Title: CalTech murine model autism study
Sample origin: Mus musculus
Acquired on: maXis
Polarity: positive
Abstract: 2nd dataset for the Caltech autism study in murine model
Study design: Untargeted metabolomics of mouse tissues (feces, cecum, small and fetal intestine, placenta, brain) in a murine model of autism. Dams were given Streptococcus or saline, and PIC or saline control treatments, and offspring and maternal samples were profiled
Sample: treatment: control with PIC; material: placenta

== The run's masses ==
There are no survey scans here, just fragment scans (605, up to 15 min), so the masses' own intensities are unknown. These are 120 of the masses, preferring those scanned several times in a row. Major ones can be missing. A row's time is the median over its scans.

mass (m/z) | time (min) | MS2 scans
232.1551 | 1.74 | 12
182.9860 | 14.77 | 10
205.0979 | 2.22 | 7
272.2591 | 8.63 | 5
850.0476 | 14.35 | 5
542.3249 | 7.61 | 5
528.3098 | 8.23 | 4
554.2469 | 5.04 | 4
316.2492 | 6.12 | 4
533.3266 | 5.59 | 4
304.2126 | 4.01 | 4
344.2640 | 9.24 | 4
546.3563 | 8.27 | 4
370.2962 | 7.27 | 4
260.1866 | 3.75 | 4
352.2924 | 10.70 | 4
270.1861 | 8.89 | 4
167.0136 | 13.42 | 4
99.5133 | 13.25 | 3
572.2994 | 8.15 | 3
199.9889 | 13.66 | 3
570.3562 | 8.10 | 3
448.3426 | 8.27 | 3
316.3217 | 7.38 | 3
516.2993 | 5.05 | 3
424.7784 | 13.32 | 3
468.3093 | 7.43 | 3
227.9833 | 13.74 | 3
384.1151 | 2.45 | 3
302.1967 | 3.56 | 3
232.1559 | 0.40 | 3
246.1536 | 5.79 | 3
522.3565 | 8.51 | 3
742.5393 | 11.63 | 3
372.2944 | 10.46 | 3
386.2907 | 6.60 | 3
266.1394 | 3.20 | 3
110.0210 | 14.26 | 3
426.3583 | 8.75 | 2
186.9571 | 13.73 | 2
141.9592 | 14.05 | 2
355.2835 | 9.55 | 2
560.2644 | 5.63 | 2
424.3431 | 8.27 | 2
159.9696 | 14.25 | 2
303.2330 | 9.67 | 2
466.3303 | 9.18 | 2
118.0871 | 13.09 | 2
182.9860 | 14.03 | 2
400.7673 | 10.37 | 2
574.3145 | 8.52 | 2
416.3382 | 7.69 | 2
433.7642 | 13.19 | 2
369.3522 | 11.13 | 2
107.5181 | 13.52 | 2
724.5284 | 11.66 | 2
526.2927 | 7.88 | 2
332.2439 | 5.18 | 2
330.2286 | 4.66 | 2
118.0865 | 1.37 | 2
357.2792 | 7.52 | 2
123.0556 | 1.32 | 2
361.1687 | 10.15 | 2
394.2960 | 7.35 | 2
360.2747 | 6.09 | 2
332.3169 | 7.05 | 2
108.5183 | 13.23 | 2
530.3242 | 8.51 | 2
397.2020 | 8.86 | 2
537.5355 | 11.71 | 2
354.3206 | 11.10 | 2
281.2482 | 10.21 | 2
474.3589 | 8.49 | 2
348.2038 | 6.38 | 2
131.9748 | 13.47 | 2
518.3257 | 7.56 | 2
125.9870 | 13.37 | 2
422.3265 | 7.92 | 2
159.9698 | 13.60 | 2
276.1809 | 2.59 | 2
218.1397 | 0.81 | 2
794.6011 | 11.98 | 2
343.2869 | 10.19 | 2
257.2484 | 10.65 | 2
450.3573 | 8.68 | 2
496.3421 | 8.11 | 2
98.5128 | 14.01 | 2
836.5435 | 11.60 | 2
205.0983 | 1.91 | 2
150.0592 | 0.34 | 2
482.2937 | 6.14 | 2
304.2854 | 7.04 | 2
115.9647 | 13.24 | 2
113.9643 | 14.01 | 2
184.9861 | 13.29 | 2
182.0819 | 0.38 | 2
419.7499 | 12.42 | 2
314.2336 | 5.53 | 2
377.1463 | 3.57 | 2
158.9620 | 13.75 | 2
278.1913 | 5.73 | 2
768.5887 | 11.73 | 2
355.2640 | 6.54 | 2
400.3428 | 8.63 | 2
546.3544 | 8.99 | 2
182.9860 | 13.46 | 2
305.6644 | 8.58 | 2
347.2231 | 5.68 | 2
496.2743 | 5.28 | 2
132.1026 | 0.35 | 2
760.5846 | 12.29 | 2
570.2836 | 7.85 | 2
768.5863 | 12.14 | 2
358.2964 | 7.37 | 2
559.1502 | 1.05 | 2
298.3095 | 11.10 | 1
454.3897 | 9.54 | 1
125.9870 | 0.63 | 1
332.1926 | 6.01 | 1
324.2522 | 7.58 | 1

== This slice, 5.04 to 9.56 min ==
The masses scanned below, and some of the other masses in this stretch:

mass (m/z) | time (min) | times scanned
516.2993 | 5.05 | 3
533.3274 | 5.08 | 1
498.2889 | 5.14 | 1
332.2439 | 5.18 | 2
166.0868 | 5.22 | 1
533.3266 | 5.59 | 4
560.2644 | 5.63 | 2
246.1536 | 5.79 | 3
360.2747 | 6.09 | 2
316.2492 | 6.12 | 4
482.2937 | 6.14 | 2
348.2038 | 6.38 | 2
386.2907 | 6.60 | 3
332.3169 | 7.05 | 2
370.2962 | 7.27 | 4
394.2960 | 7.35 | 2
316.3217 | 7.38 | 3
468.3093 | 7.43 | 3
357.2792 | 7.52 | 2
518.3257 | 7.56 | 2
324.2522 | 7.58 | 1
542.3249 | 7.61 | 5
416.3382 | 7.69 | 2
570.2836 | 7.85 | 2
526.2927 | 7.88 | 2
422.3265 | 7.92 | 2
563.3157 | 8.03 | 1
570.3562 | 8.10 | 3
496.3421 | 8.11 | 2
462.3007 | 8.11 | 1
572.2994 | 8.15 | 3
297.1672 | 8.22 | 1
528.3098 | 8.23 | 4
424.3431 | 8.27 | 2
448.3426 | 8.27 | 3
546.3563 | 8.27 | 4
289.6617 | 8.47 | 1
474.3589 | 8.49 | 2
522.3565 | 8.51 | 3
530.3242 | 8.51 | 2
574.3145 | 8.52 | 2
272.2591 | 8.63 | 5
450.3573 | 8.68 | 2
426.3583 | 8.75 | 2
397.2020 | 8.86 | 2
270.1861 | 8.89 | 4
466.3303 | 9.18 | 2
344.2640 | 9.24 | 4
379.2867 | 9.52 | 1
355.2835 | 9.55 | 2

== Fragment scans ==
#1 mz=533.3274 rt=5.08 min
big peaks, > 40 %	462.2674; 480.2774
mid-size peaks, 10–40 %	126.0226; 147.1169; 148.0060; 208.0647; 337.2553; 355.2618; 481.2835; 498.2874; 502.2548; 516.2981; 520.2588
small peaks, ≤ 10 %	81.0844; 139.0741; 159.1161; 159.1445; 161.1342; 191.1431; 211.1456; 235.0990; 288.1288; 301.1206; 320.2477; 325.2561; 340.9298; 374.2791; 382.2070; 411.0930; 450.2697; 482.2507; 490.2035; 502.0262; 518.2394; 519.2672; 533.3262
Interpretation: [M+NH4]+ of C26H45NO7S; a weak lead is taurohyocholic acid, CC(CCC(=O)NCCS(=O)(=O)O)C1CCC2C3C(O)C(O)C4CC(O)CCC4(C)C3CCC12C or something close to it.
Chance of each structure for C26H45NO7S [M+NH4]+:
taurohyocholic acid, CC(CCC(=O)NCCS(=O)(=O)O)C1CCC2C3C(O)C(O)C4CC(O)CCC4(C)C3CCC12C, p=0.11
something else, p=0.89
Assigned peaks:
126.0226 C2H8NO3S+
147.1169 C11H15+
148.0060 C4H6NO3S+
191.1431 C13H19O+
208.0647 C7H14NO4S+
211.1456 C11H19N2O2+
235.0990 C13H15O4+
288.1288 C13H22NO4S+
325.2561 C20H37OS+
355.2618 C19H35N2O4+
450.2697 C25H40NO4S+
462.2674 C26H40NO4S+
480.2774 C26H42NO5S+ loss of 2 H2O + NH3
498.2874 C26H44NO6S+ loss of H2O + NH3
516.2981 C26H46NO7S+ loss of NH3
533.3262 precursor

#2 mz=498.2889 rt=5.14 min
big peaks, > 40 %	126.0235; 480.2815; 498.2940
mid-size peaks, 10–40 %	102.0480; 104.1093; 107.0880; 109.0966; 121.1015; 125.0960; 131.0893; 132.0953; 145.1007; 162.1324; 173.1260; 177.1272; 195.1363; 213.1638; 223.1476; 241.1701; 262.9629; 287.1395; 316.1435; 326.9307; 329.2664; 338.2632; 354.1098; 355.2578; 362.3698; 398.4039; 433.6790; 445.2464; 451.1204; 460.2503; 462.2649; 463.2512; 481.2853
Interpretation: Appears at about the same time as scan 1, and the two masses fit one molecule, C26H45NO7S, as [M+NH4]+ there and [M+H-H2O]+ here. So this ion is probably C26H44NO6S+.

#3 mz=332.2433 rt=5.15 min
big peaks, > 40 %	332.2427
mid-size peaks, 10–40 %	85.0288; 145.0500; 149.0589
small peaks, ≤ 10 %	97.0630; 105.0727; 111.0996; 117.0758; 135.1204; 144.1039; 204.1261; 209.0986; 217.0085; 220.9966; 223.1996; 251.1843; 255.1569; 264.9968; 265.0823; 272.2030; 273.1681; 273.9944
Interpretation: Fragments are those of a acylcarnitine. Mass fits CAR 10:0;O, C17H33NO5, as [M+H]+.
Assigned peaks:
85.0288 C4H5O2+
145.0500 C6H9O4+
332.2427 precursor

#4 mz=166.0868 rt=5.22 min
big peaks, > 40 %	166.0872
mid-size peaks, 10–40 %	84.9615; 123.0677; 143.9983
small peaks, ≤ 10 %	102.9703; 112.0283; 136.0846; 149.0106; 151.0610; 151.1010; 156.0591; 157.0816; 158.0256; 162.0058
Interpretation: Likely formula C9H11NO2 ([M+H]+, ion C9H12NO2+).

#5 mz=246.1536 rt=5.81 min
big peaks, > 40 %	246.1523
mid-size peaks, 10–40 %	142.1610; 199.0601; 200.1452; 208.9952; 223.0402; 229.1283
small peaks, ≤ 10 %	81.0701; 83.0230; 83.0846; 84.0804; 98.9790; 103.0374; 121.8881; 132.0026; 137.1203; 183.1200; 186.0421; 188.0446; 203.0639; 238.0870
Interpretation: Precursor loses NH3 to 229.1283. Fragments with one fitting formula: 84.0804 C5H10N+, 81.0701 C6H9+. Often a marker: 84.0804 (lysine or pipecolate immonium); isomers are possible.

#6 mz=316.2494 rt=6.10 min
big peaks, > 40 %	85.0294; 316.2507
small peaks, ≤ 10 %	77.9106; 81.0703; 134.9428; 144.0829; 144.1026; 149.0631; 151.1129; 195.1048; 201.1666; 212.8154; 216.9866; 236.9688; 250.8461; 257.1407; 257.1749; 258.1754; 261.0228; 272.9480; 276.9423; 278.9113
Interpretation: acylcarnitine; CAR 10:0; C17H33NO4; [M+H]+.
Assigned peaks:
81.0703 C6H9+
85.0294 C4H5O2+
151.1129 C10H15O+
257.1749 C14H25O4+ loss of C3H9N
316.2507 precursor

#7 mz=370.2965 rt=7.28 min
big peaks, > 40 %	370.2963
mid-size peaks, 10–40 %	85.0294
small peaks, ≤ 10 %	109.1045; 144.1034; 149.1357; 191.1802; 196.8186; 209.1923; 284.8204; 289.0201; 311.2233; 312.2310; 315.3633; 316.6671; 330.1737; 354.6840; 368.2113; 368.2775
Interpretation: Level 3: CAR 14:1 | C21H39NO4 | [M+H]+. The chain is known only by its carbons and double bonds.
Assigned peaks:
85.0294 C4H5O2+
144.1034 C7H14NO2+
191.1802 C14H23+
311.2233 C18H31O4+ loss of C3H9N
370.2963 precursor

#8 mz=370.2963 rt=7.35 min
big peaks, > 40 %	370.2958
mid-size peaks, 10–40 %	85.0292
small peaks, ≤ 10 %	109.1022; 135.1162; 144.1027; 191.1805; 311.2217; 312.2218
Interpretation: Level 3: CAR 14:1 | C21H39NO4 | [M+H]+.
Assigned peaks:
85.0292 C4H5O2+
109.1022 C8H13+
144.1027 C7H14NO2+
191.1805 C14H23+
311.2217 C18H31O4+ loss of C3H9N
370.2958 precursor

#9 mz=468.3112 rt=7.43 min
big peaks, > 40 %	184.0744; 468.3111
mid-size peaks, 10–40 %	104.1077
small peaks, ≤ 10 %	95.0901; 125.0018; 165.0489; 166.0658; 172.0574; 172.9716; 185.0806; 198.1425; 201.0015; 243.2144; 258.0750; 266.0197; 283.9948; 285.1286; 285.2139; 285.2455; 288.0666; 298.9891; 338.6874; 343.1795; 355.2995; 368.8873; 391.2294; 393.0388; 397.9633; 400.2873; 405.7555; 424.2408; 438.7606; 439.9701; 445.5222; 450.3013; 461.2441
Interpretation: [M+H]+ of LPC 14:0, C22H46NO7P (rule-based lipid annotation). Branching and the place of the chain on the backbone are not determined.
Assigned peaks:
104.1077 C5H14NO+
166.0658 C12H8N+
184.0744 C5H15NO4P+
258.0750 C7H17NO7P+
450.3013 C22H45NO6P+ loss of H2O
468.3111 precursor

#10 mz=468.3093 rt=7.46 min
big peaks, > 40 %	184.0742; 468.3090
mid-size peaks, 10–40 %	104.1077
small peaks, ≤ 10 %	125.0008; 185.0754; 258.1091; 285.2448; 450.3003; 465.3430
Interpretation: Level 3: LPC 14:0 | C22H46NO7P | [M+H]+.
Assigned peaks:
104.1077 C5H14NO+
125.0008 C2H6O4P+
184.0742 C5H15NO4P+
468.3090 precursor

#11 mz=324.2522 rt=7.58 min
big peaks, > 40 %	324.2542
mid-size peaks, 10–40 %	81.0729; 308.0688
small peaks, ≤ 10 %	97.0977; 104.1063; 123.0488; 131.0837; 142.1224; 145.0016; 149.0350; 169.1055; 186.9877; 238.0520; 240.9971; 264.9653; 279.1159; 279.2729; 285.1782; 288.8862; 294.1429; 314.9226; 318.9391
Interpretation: Ion formula probably C17H35NNaO3+. Another ion of the same compound would help confirm this.

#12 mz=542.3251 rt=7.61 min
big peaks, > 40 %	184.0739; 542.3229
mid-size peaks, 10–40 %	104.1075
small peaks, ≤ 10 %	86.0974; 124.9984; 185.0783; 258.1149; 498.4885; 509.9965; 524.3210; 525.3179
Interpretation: LPC 20:5, C28H48NO7P, [M+H]+; lysophosphatidylcholine by its class-specific fragments.
Assigned peaks:
86.0974 C5H12N+
104.1075 C5H14NO+
184.0739 C5H15NO4P+
258.1149 C15H16NO3+
542.3229 precursor

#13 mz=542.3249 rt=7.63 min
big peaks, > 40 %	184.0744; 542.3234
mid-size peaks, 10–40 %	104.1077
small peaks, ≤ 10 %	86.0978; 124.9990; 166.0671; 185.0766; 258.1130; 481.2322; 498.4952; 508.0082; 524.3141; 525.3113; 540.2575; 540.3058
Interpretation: [M+H]+ of LPC 20:5, C28H48NO7P (rule-based lipid annotation).
Assigned peaks:
86.0978 C5H12N+
104.1077 C5H14NO+
184.0744 C5H15NO4P+
524.3141 C28H47NO6P+ loss of H2O
542.3234 precursor

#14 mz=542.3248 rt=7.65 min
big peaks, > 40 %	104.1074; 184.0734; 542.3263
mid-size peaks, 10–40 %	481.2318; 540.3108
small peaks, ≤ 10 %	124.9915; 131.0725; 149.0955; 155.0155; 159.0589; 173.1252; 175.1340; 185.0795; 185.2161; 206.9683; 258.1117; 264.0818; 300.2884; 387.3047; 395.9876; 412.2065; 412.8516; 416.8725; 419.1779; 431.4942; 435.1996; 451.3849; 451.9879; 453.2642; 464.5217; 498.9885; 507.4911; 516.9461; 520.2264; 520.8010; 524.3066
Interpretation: Level 3: LPC 20:5 | C28H48NO7P | [M+H]+.
Assigned peaks:
104.1074 C5H14NO+
175.1340 C9H19O3+
184.0734 C5H15NO4P+
258.1117 C8H21NO6P+
387.3047 C22H44O3P+
542.3263 precursor

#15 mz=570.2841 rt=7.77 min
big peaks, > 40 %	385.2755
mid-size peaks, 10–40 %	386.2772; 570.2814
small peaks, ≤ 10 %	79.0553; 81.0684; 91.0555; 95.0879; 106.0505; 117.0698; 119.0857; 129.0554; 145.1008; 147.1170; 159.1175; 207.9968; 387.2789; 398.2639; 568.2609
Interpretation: Level 3: C28H44NO9P | [M+H]+ | LPS 22:6 or isomer.
Assigned peaks:
91.0555 C7H7+
106.0505 C3H8NO3+
117.0698 C9H9+
119.0857 C9H11+
129.0554 C6H9O3+
145.1008 C11H13+
147.1170 C11H15+
159.1175 C12H15+
570.2814 precursor

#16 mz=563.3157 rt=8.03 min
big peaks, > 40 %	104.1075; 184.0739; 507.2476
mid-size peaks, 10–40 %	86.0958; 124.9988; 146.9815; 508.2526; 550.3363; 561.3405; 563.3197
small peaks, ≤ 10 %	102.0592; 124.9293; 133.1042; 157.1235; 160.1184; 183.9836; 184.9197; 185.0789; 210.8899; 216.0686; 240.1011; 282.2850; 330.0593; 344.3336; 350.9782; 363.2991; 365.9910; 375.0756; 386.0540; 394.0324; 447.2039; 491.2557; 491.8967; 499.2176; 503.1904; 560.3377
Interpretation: Fragments with one fitting formula: 157.1235 C9H17O2+, 104.1075 C5H14NO+, 86.0958 C5H12N+. Often a marker: 104.1075 (choline); isomers are possible.

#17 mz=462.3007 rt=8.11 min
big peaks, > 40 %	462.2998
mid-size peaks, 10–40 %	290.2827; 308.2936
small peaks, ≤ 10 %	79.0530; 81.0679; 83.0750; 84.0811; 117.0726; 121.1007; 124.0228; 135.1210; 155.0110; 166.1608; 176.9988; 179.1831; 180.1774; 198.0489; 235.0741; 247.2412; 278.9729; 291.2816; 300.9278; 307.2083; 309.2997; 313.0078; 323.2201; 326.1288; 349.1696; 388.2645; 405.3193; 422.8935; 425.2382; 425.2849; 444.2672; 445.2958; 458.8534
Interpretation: Fragments with one fitting formula: 166.1608 C11H20N+, 84.0811 C5H10N+.

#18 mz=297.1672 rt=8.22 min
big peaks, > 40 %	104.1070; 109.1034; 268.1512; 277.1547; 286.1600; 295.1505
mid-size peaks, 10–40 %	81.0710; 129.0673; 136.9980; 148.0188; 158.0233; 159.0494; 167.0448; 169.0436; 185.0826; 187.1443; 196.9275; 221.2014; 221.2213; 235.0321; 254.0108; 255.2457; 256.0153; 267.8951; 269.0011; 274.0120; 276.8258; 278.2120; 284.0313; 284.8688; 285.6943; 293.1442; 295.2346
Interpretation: Fragments with one fitting formula: 104.1070 C5H14NO+, 81.0710 C6H9+. Often a marker: 104.1070 (choline); isomers are possible.

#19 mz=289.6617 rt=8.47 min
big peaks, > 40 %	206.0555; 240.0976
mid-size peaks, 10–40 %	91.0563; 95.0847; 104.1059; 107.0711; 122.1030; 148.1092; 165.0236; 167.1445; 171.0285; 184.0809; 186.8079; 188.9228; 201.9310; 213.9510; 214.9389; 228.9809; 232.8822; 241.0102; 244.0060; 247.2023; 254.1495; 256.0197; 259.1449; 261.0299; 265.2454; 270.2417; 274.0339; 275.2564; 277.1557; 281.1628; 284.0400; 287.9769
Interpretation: Unassigned.

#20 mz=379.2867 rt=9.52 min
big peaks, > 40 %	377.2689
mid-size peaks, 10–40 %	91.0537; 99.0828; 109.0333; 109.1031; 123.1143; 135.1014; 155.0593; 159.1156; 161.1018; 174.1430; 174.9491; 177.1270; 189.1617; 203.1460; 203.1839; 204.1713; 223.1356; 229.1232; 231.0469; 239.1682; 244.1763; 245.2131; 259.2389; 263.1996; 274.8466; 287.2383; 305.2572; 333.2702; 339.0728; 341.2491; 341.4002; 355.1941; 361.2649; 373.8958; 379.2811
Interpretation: Ion formula probably C23H39O4+. This scan alone may not settle the call. Some main peaks are unassigned, so the spectrum may be mixed.

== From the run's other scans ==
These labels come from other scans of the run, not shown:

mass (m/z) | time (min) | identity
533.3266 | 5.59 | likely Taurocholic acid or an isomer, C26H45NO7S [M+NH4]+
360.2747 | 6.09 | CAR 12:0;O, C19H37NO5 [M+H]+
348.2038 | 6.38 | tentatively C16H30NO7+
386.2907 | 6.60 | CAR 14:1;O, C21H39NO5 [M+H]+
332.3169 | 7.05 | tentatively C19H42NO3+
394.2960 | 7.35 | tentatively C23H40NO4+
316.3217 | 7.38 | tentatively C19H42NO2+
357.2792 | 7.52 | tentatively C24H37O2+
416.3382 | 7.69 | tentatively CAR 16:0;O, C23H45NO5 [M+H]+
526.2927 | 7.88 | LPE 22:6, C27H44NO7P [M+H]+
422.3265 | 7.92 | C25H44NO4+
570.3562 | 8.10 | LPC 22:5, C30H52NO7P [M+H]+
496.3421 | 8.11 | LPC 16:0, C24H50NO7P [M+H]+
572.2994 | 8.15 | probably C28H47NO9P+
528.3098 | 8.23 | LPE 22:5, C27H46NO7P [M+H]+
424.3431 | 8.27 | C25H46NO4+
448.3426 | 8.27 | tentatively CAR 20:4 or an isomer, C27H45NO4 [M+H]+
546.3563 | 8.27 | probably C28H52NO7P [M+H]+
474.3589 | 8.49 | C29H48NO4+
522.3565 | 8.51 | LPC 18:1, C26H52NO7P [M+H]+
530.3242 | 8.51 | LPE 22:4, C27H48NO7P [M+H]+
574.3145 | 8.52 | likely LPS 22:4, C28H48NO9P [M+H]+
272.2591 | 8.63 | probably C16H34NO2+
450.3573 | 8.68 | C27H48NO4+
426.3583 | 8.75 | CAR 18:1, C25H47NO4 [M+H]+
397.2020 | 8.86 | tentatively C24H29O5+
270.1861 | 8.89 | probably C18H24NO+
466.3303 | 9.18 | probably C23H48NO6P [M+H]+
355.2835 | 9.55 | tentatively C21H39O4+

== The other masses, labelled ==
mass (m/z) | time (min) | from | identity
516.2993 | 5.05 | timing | probably [M+H]+ of the molecule that gives 533.3274 (tentatively taurohyocholic acid or an isomer)
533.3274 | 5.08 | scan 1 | tentatively taurohyocholic acid or an isomer, C26H45NO7S [M+NH4]+
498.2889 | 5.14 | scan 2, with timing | probably [M+H-H2O]+ of the molecule that gives 533.3274 (tentatively taurohyocholic acid or an isomer)
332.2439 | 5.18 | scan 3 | CAR 10:0;O, C17H33NO5 [M+H]+
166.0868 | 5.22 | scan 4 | probably C9H11NO2 [M+H]+
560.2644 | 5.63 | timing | probably [M+2Na-H]+ of the molecule that gives 533.3266 (likely Taurocholic acid or an isomer)
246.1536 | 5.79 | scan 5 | unlabelled
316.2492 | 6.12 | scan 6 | CAR 10:0, C17H33NO4 [M+H]+
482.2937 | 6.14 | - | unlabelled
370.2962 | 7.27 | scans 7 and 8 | CAR 14:1, C21H39NO4 [M+H]+
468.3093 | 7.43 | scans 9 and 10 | LPC 14:0, C22H46NO7P [M+H]+
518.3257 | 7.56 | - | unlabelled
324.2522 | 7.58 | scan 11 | tentatively C17H35NNaO3+
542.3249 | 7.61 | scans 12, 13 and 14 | LPC 20:5, C28H48NO7P [M+H]+
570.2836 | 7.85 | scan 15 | tentatively LPS 22:6 or an isomer, C28H44NO9P [M+H]+
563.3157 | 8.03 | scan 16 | unlabelled
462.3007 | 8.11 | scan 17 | unlabelled
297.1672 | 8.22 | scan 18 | unlabelled
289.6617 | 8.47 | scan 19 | unlabelled
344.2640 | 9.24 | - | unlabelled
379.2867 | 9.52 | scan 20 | tentatively C23H39O4+ (the spectrum may be mixed)

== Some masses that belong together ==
- At 5.08 min, 3 masses probably come from one molecule, tentatively taurohyocholic acid or an isomer (C26H45NO7S): 533.3274 [M+NH4]+, 516.2993 [M+H]+ and 498.2889 [M+H-H2O]+.
- At 5.59 min, 2 masses probably come from one molecule, likely Taurocholic acid or an isomer (C26H45NO7S): 533.3266 [M+NH4]+ and 560.2644 [M+2Na-H]+.